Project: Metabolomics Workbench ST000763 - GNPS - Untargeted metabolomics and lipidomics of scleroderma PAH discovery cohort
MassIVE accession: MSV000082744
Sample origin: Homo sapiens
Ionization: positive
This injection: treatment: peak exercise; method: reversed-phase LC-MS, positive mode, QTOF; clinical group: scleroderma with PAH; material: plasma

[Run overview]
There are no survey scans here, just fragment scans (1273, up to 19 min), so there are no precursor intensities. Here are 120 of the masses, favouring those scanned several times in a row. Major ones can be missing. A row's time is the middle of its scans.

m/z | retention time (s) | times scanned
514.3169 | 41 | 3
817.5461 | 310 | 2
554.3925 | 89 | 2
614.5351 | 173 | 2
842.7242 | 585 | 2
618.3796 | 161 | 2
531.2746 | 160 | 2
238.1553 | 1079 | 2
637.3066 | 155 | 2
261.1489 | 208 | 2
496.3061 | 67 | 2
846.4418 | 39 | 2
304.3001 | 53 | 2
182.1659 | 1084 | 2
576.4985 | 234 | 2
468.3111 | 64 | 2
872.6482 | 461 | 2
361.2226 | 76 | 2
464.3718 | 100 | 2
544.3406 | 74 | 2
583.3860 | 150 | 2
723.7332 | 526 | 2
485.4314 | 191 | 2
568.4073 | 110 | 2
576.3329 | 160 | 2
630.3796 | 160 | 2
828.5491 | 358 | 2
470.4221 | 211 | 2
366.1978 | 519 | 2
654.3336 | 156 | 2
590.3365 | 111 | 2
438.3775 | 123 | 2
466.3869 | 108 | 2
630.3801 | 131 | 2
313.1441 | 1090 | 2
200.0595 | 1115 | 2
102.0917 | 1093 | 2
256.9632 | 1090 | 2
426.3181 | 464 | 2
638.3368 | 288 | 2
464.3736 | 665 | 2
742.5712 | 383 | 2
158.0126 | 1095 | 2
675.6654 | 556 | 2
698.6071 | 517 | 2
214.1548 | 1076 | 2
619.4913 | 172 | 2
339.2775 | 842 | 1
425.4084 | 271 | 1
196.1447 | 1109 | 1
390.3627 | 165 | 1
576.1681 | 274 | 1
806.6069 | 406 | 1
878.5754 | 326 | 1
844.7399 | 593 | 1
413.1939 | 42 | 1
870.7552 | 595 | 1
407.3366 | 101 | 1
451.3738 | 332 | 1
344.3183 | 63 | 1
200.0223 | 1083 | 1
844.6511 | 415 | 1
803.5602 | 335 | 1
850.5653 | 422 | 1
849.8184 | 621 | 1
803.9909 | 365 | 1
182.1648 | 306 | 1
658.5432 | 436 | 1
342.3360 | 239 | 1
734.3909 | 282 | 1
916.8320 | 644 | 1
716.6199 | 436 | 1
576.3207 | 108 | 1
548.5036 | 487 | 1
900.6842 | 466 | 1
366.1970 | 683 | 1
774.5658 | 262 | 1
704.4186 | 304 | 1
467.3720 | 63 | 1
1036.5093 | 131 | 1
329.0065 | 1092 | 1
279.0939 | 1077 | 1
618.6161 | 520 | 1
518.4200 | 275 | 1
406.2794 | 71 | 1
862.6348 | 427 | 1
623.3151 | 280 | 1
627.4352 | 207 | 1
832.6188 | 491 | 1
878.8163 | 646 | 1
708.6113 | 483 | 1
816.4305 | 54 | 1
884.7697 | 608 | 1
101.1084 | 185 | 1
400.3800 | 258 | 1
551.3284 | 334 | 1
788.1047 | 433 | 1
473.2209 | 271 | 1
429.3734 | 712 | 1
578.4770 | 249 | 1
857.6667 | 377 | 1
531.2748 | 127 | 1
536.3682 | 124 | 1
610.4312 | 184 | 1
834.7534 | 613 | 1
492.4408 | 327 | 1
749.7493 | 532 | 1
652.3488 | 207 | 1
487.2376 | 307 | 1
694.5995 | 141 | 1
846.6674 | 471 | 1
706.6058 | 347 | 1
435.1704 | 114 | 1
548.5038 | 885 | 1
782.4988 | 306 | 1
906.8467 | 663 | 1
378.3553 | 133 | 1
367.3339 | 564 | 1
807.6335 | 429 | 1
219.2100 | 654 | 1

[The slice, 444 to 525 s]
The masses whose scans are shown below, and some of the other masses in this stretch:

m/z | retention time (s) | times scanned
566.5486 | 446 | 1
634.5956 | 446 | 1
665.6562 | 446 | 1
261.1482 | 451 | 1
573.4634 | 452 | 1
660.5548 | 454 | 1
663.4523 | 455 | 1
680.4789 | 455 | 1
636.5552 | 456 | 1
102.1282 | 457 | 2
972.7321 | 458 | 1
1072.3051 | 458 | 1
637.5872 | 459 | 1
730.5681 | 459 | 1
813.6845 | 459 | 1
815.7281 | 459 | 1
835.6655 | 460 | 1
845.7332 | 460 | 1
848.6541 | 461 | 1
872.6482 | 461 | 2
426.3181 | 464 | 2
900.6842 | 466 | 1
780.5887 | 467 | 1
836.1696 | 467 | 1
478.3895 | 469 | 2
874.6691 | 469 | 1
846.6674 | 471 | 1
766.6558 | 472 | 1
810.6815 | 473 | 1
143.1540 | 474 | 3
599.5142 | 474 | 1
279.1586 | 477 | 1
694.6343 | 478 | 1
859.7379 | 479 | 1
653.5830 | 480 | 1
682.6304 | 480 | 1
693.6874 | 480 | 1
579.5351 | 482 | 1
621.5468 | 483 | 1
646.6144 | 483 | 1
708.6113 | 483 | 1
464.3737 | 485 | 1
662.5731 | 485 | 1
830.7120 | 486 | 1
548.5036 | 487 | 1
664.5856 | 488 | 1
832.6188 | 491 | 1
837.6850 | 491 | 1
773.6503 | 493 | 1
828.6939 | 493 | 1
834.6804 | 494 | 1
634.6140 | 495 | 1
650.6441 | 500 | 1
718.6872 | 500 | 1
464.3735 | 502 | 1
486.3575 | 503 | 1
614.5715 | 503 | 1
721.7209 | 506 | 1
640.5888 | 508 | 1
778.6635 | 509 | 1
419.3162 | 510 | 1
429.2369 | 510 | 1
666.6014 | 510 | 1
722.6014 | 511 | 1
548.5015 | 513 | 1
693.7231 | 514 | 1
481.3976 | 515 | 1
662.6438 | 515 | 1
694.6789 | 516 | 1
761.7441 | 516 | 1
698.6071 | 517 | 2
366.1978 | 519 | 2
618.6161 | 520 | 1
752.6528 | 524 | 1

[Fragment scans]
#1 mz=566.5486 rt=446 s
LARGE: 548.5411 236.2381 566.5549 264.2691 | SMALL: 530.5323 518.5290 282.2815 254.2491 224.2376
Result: The ion is C36H72NO3+. Likely class: Sphingolipids.
Annotated peaks: 566.5549 C36H72NO3+ (precursor); 548.5411 C36H70NO2+ (H2O lost); 530.5323 C36H68NO+ (2 H2O lost); 264.2691 C18H34N+; 236.2381 C16H30N+

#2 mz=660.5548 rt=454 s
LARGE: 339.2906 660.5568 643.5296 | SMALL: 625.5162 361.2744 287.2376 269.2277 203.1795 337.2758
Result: The ion is C39H75NNaO5+. Another ion of the same compound would help confirm this.
Annotated peaks: 660.5568 C39H75NNaO5+ (precursor); 643.5296 C39H72NaO5+ (NH3 lost); 361.2744 C23H37O3+; 339.2906 C21H39O3+; 287.2376 C20H31O+; 269.2277 C20H29+

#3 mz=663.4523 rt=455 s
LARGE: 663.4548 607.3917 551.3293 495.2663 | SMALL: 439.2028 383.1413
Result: C42H63O4P, seen as [M+H]+. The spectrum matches Tris(2,4-di-tert-butylphenyl)phosphate, CC(C)(C)c1ccc(OP(=O)(Oc2ccc(C(C)(C)C)cc2C(C)(C)C)Oc2ccc(C(C)(C)C)cc2C(C)(C)C)c(C(C)(C)C)c1 (MSI level 2).
Annotated peaks: 663.4548 C42H64O4P+ (precursor); 607.3917 C38H56O4P+ (C4H8 lost); 551.3293 C34H48O4P+ (C8H16 lost); 495.2663 C30H40O4P+ (C12H24 lost); 439.2028 C26H32O4P+; 383.1413 C22H24O4P+

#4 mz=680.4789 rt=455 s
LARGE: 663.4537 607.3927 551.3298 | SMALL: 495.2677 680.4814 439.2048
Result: Appears at about the same time as scan 3, and together they fit one molecule, C42H63O4P, as [M+H]+ there and [M+NH4]+ here. [M+NH4]+ of C42H63O4P, probably Tris(2,4-di-tert-butylphenyl)phosphate, CC(C)(C)c1ccc(OP(=O)(Oc2ccc(C(C)(C)C)cc2C(C)(C)C)Oc2ccc(C(C)(C)C)cc2C(C)(C)C)c(C(C)(C)C)c1.
Chance of each structure for C42H63O4P [M+NH4]+: Tris(2,4-di-tert-butylphenyl)phosphate, CC(C)(C)c1ccc(OP(=O)(Oc2ccc(C(C)(C)C)cc2C(C)(C)C)Oc2ccc(C(C)(C)C)cc2C(C)(C)C)c(C(C)(C)C)c1, p=0.73; tris(3,5-ditert-butylphenyl) phosphate, CC(C)(C)c1cc(OP(=O)(Oc2cc(C(C)(C)C)cc(C(C)(C)C)c2)Oc2cc(C(C)(C)C)cc(C(C)(C)C)c2)cc(C(C)(C)C)c1, p=0.04; something else, p=0.23
Annotated peaks: 680.4814 C42H67NO4P+ (precursor); 663.4537 C42H64O4P+ (NH3 lost); 607.3927 C38H56O4P+ (C4H11N lost); 551.3298 C34H48O4P+ (C8H19N lost); 495.2677 C30H40O4P+ (C12H27N lost); 439.2048 C26H32O4P+

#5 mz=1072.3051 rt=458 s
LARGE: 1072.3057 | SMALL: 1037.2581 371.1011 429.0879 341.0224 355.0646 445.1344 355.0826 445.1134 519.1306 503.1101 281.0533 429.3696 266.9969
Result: Reads as siloxane background ion. A better scan would help confirm this.

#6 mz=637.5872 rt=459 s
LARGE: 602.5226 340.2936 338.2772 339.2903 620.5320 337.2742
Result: Ion formula probably C39H77N2O4+. Some main peaks are unassigned, so the spectrum may be mixed.

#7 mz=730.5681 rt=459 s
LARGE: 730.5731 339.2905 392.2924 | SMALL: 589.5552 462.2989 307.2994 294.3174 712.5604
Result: Tentatively the lipid PE O-36:2 (C41H80NO7P, [M+H]+).
Annotated peaks: 730.5731 C41H81NO7P+ (precursor); 589.5552 C39H73O3+ (C2H8NO4P lost); 462.2989 C23H45NO6P+; 392.2924 C20H43NO4P+; 339.2905 C21H39O3+; 307.2994 C21H39O+

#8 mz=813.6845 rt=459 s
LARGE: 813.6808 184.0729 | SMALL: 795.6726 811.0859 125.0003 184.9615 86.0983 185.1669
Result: [M+H]+ of SM 42:2;O2, C47H93N2O6P (rule-based lipid annotation).
Annotated peaks: 813.6808 C47H94N2O6P+ (precursor); 795.6726 C47H92N2O5P+ (H2O lost); 184.0729 C5H15NO4P+; 125.0003 C2H6O4P+

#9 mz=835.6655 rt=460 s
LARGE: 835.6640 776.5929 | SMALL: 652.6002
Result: Elutes with scan 8, and the two masses fit one molecule, C47H93N2O6P, as [M+H]+ there and [M+Na]+ here. [M+Na]+ of SM 42:2;O2, C47H93N2O6P.
Annotated peaks: 835.6640 C47H93N2NaO6P+ (precursor); 776.5929 C44H84NNaO6P+ (C3H9N lost)

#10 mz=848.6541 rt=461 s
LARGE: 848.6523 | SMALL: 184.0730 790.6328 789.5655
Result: Ion formula probably C50H91NO7P+.
Annotated peaks: 848.6523 C50H91NO7P+ (precursor); 184.0730 C5H15NO4P+

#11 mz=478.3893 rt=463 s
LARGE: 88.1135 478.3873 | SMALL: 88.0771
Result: Ion formula probably C29H52NO4+. A better scan would help confirm this.

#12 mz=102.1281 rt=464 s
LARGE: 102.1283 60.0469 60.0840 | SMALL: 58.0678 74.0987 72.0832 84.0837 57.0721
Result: Ion formula probably C6H16N+.

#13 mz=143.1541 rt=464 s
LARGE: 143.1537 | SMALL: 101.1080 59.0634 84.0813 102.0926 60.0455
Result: Ion C8H19N2+, likely [M+H]+ of C8H18N2; structure open. Likely class: Organonitrogen compounds.
Chance of each structure for C8H18N2 [M+H]+: N,N'-di(propan-2-yl)ethene-1,2-diamine, CC(C)NC=CNC(C)C, p=0.06; N,N'-di(propan-2-yl)ethanimidamide, CC(=NC(C)C)NC(C)C, p=0.06; something else, p=0.88
Annotated peaks: 143.1537 C8H19N2+ (precursor); 101.1080 C5H13N2+ (C3H6 lost); 84.0813 C5H10N+ (C3H9N lost)

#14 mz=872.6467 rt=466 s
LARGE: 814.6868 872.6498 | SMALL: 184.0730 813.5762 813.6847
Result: The ion is C50H92NNaO7P+. Some main peaks are unassigned, so the spectrum may be mixed.

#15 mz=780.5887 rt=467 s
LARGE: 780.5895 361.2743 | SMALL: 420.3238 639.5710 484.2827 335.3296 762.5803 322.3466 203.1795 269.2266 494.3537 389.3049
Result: Ion C45H83NO7P+, likely [M+H]+ of C45H82NO7P; structure open. Likely class: Glycerophospholipids.
Annotated peaks: 780.5895 C45H83NO7P+ (precursor); 762.5803 C45H81NO6P+ (H2O lost); 639.5710 C43H75O3+ (C2H8NO4P lost); 484.2827 C25H43NO6P+; 361.2743 C23H37O3+; 335.3296 C23H43O+

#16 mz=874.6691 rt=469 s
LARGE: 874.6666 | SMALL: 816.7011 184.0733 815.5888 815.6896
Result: Ion formula probably C52H93NO7P+.

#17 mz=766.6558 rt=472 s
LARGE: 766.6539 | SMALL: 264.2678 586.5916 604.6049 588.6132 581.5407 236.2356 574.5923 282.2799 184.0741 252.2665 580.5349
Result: The ion is C46H88NO7+.
Annotated peaks: 766.6539 C46H88NO7+ (precursor); 604.6049 C40H78NO2+ (C6H10O5 lost); 586.5916 C40H76NO+ (C6H12O6 lost); 574.5923 C39H76NO+ (C7H12O6 lost); 282.2799 C18H36NO+; 264.2678 C18H34N+

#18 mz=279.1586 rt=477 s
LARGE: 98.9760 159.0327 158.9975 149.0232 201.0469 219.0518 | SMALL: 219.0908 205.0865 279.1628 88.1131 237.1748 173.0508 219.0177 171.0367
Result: Probably not a sample metabolite as such: calcium adduct ion, CaC10H27N2O4+.

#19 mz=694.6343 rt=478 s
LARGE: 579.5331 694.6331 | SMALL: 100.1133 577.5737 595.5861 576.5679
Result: Ion formula probably C43H84NO5+.
Annotated peaks: 694.6331 C43H84NO5+ (precursor); 579.5331 C37H71O4+ (C6H13NO lost); 577.5737 C42H73+

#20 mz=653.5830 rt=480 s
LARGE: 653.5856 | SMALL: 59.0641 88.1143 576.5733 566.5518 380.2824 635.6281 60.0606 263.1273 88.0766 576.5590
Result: Ion formula probably C39H77N2O5+. A better scan would help confirm this.

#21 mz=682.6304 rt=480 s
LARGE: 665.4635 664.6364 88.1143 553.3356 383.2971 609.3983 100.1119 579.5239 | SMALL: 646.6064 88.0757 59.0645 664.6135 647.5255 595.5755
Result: Ion formula probably C42H84NO5+. A better scan would help confirm this.

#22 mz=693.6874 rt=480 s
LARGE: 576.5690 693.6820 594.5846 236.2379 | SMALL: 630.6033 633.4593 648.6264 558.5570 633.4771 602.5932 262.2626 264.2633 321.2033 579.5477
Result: Tentative formulas, best first: C44H89N2O3+ 0.66. If right, neutral C44H88N2O3, [M+H]+. Assuming C44H89N2O3+: fragments: 648.6264 C42H82NO3+, 594.5846 C38H76NO3+, 576.5690 C38H74NO2+, 236.2379 C16H30N+.

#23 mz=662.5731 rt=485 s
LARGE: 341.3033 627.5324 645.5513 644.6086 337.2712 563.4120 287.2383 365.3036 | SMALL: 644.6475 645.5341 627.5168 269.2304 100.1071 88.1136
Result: The ion is C41H76NO5+. A better scan would help confirm this.

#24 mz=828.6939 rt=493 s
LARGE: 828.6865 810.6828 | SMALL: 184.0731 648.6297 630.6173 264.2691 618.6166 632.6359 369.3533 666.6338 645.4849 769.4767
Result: Mass differences fit H2O to 810.6828, C6H12O6 to 648.6297.

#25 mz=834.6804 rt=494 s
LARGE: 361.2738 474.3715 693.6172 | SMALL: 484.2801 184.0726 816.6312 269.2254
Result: Probably HexCer 42:1;O2, C48H93NO8, as [M+Na]+. Another ion of the same compound would help confirm this.

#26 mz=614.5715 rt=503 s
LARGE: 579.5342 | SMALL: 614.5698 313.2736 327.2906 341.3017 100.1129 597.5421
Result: The ion is C37H76NO5+.
Annotated peaks: 614.5698 C37H76NO5+ (precursor); 579.5342 C37H71O4+ (H2O + NH3 lost); 327.2906 C20H39O3+; 313.2736 C19H37O3+

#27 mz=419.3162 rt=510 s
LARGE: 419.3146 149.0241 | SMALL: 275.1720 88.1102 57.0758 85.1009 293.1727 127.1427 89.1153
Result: The ion is C26H43O4+. Likely class: Benzene and substituted derivatives.
Chance of each structure for C26H42O4 [M+H]+: Dinonyl phthalate, CCCCCCCCCOC(=O)c1ccccc1C(=O)OCCCCCCCCC, p=0.11; Diisononyl phthalate, CC(C)CCCCCCOC(=O)c1ccccc1C(=O)OCCCCCCC(C)C, p=0.06; Octyl decyl phthalate, CCCCCCCCCCOC(=O)c1ccccc1C(=O)OCCCCCCCC, p=0.04; something else, p=0.79
Annotated peaks: 419.3146 C26H43O4+ (precursor); 149.0241 C8H5O3+; 85.1009 C6H13+

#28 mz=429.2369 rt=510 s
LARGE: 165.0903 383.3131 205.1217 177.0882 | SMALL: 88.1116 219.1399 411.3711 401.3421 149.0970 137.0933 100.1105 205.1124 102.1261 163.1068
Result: By mass alone: 149.0970 C10H13O+, 88.1116 C5H14N+.

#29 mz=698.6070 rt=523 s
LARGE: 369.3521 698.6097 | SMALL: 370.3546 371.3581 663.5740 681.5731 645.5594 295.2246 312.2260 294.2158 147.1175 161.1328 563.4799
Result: Ion C45H80NO4+, likely [M+NH4]+ of C45H76O4; structure open. Likely class: Steroids and steroid derivatives.
Annotated peaks: 698.6097 C45H80NO4+ (precursor); 663.5740 C45H75O3+ (H2O + NH3 lost); 369.3521 C27H45+

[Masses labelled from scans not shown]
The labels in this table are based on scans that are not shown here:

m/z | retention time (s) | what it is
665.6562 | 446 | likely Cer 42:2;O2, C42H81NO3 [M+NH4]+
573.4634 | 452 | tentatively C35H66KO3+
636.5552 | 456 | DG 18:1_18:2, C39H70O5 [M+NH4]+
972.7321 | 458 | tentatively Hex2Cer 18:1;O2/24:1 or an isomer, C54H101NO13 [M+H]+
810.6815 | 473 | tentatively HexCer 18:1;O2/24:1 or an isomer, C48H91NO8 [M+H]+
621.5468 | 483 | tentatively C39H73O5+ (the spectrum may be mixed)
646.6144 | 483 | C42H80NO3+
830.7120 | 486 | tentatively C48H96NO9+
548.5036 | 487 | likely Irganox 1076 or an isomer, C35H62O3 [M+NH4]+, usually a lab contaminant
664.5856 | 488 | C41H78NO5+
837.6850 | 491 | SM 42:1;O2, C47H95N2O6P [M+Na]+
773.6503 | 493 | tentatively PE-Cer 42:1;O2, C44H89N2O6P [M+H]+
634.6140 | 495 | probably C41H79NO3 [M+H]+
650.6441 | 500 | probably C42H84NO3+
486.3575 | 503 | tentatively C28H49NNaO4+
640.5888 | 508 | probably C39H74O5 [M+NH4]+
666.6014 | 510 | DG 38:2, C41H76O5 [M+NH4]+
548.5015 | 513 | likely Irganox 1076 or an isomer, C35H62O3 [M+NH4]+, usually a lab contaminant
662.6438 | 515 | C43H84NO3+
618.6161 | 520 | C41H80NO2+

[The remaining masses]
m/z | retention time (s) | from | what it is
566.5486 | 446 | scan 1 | C36H72NO3+
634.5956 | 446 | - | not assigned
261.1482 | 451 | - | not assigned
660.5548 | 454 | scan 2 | probably C39H75NNaO5+
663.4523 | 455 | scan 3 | putatively Tris(2,4-di-tert-butylphenyl)phosphate, C42H63O4P [M+H]+, usually a lab contaminant
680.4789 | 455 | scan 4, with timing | probably [M+NH4]+ of the molecule that gives 663.4523 (putatively Tris(2,4-di-tert-butylphenyl)phosphate), usually a lab contaminant
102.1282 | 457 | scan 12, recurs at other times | tentatively C6H16N+ (perhaps background, or a peak's tail)
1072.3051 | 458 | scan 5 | probably a siloxane background ion
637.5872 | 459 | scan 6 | tentatively C39H77N2O4+ (the spectrum may be mixed)
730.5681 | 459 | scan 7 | tentatively PE O-36:2, C41H80NO7P [M+H]+
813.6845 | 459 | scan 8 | SM 42:2;O2, C47H93N2O6P [M+H]+
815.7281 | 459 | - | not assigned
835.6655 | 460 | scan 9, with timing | probably [M+Na]+ of the molecule that gives 813.6845 (SM 42:2;O2)
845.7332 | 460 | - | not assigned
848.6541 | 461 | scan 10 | tentatively C50H91NO7P+
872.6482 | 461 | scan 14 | probably C50H92NNaO7P+ (the spectrum may be mixed)
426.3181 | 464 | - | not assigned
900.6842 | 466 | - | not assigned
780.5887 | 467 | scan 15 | probably C45H82NO7P [M+H]+
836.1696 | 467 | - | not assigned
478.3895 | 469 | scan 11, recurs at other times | tentatively C29H52NO4+ (perhaps background, or a peak's tail)
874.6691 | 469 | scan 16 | tentatively C52H93NO7P+
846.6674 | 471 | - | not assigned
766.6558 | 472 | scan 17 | C46H88NO7+
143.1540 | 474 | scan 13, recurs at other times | probably C8H18N2 [M+H]+ (perhaps background, or a peak's tail)
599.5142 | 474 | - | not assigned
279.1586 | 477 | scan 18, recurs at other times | probably a calcium adduct ion (perhaps background, or a peak's tail)
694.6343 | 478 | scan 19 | tentatively C43H84NO5+
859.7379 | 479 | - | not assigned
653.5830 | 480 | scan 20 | tentatively C39H77N2O5+
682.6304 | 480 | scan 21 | tentatively C42H84NO5+
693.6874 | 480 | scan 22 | not assigned
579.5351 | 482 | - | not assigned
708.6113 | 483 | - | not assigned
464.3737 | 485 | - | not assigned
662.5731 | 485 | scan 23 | probably C41H76NO5+
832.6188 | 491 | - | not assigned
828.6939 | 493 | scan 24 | not assigned
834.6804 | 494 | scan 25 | likely HexCer 42:1;O2, C48H93NO8 [M+Na]+
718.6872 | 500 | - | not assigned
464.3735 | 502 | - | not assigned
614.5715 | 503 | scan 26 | C37H76NO5+
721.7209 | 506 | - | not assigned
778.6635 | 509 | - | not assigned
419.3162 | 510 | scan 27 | C26H43O4+
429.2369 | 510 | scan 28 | not assigned
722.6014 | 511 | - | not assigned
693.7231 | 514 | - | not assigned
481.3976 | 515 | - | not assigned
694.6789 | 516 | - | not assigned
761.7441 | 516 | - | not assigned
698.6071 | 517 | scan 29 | probably C45H76O4 [M+NH4]+
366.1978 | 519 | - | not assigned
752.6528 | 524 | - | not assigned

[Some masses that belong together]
- At 455 s, 2 masses probably come from one molecule, putatively Tris(2,4-di-tert-butylphenyl)phosphate (C42H63O4P), usually a lab contaminant: 663.4523 [M+H]+ and 680.4789 [M+NH4]+.
- At 459 s, 2 masses probably come from one molecule, SM 42:2;O2 (C47H93N2O6P): 813.6845 [M+H]+ and 835.6655 [M+Na]+.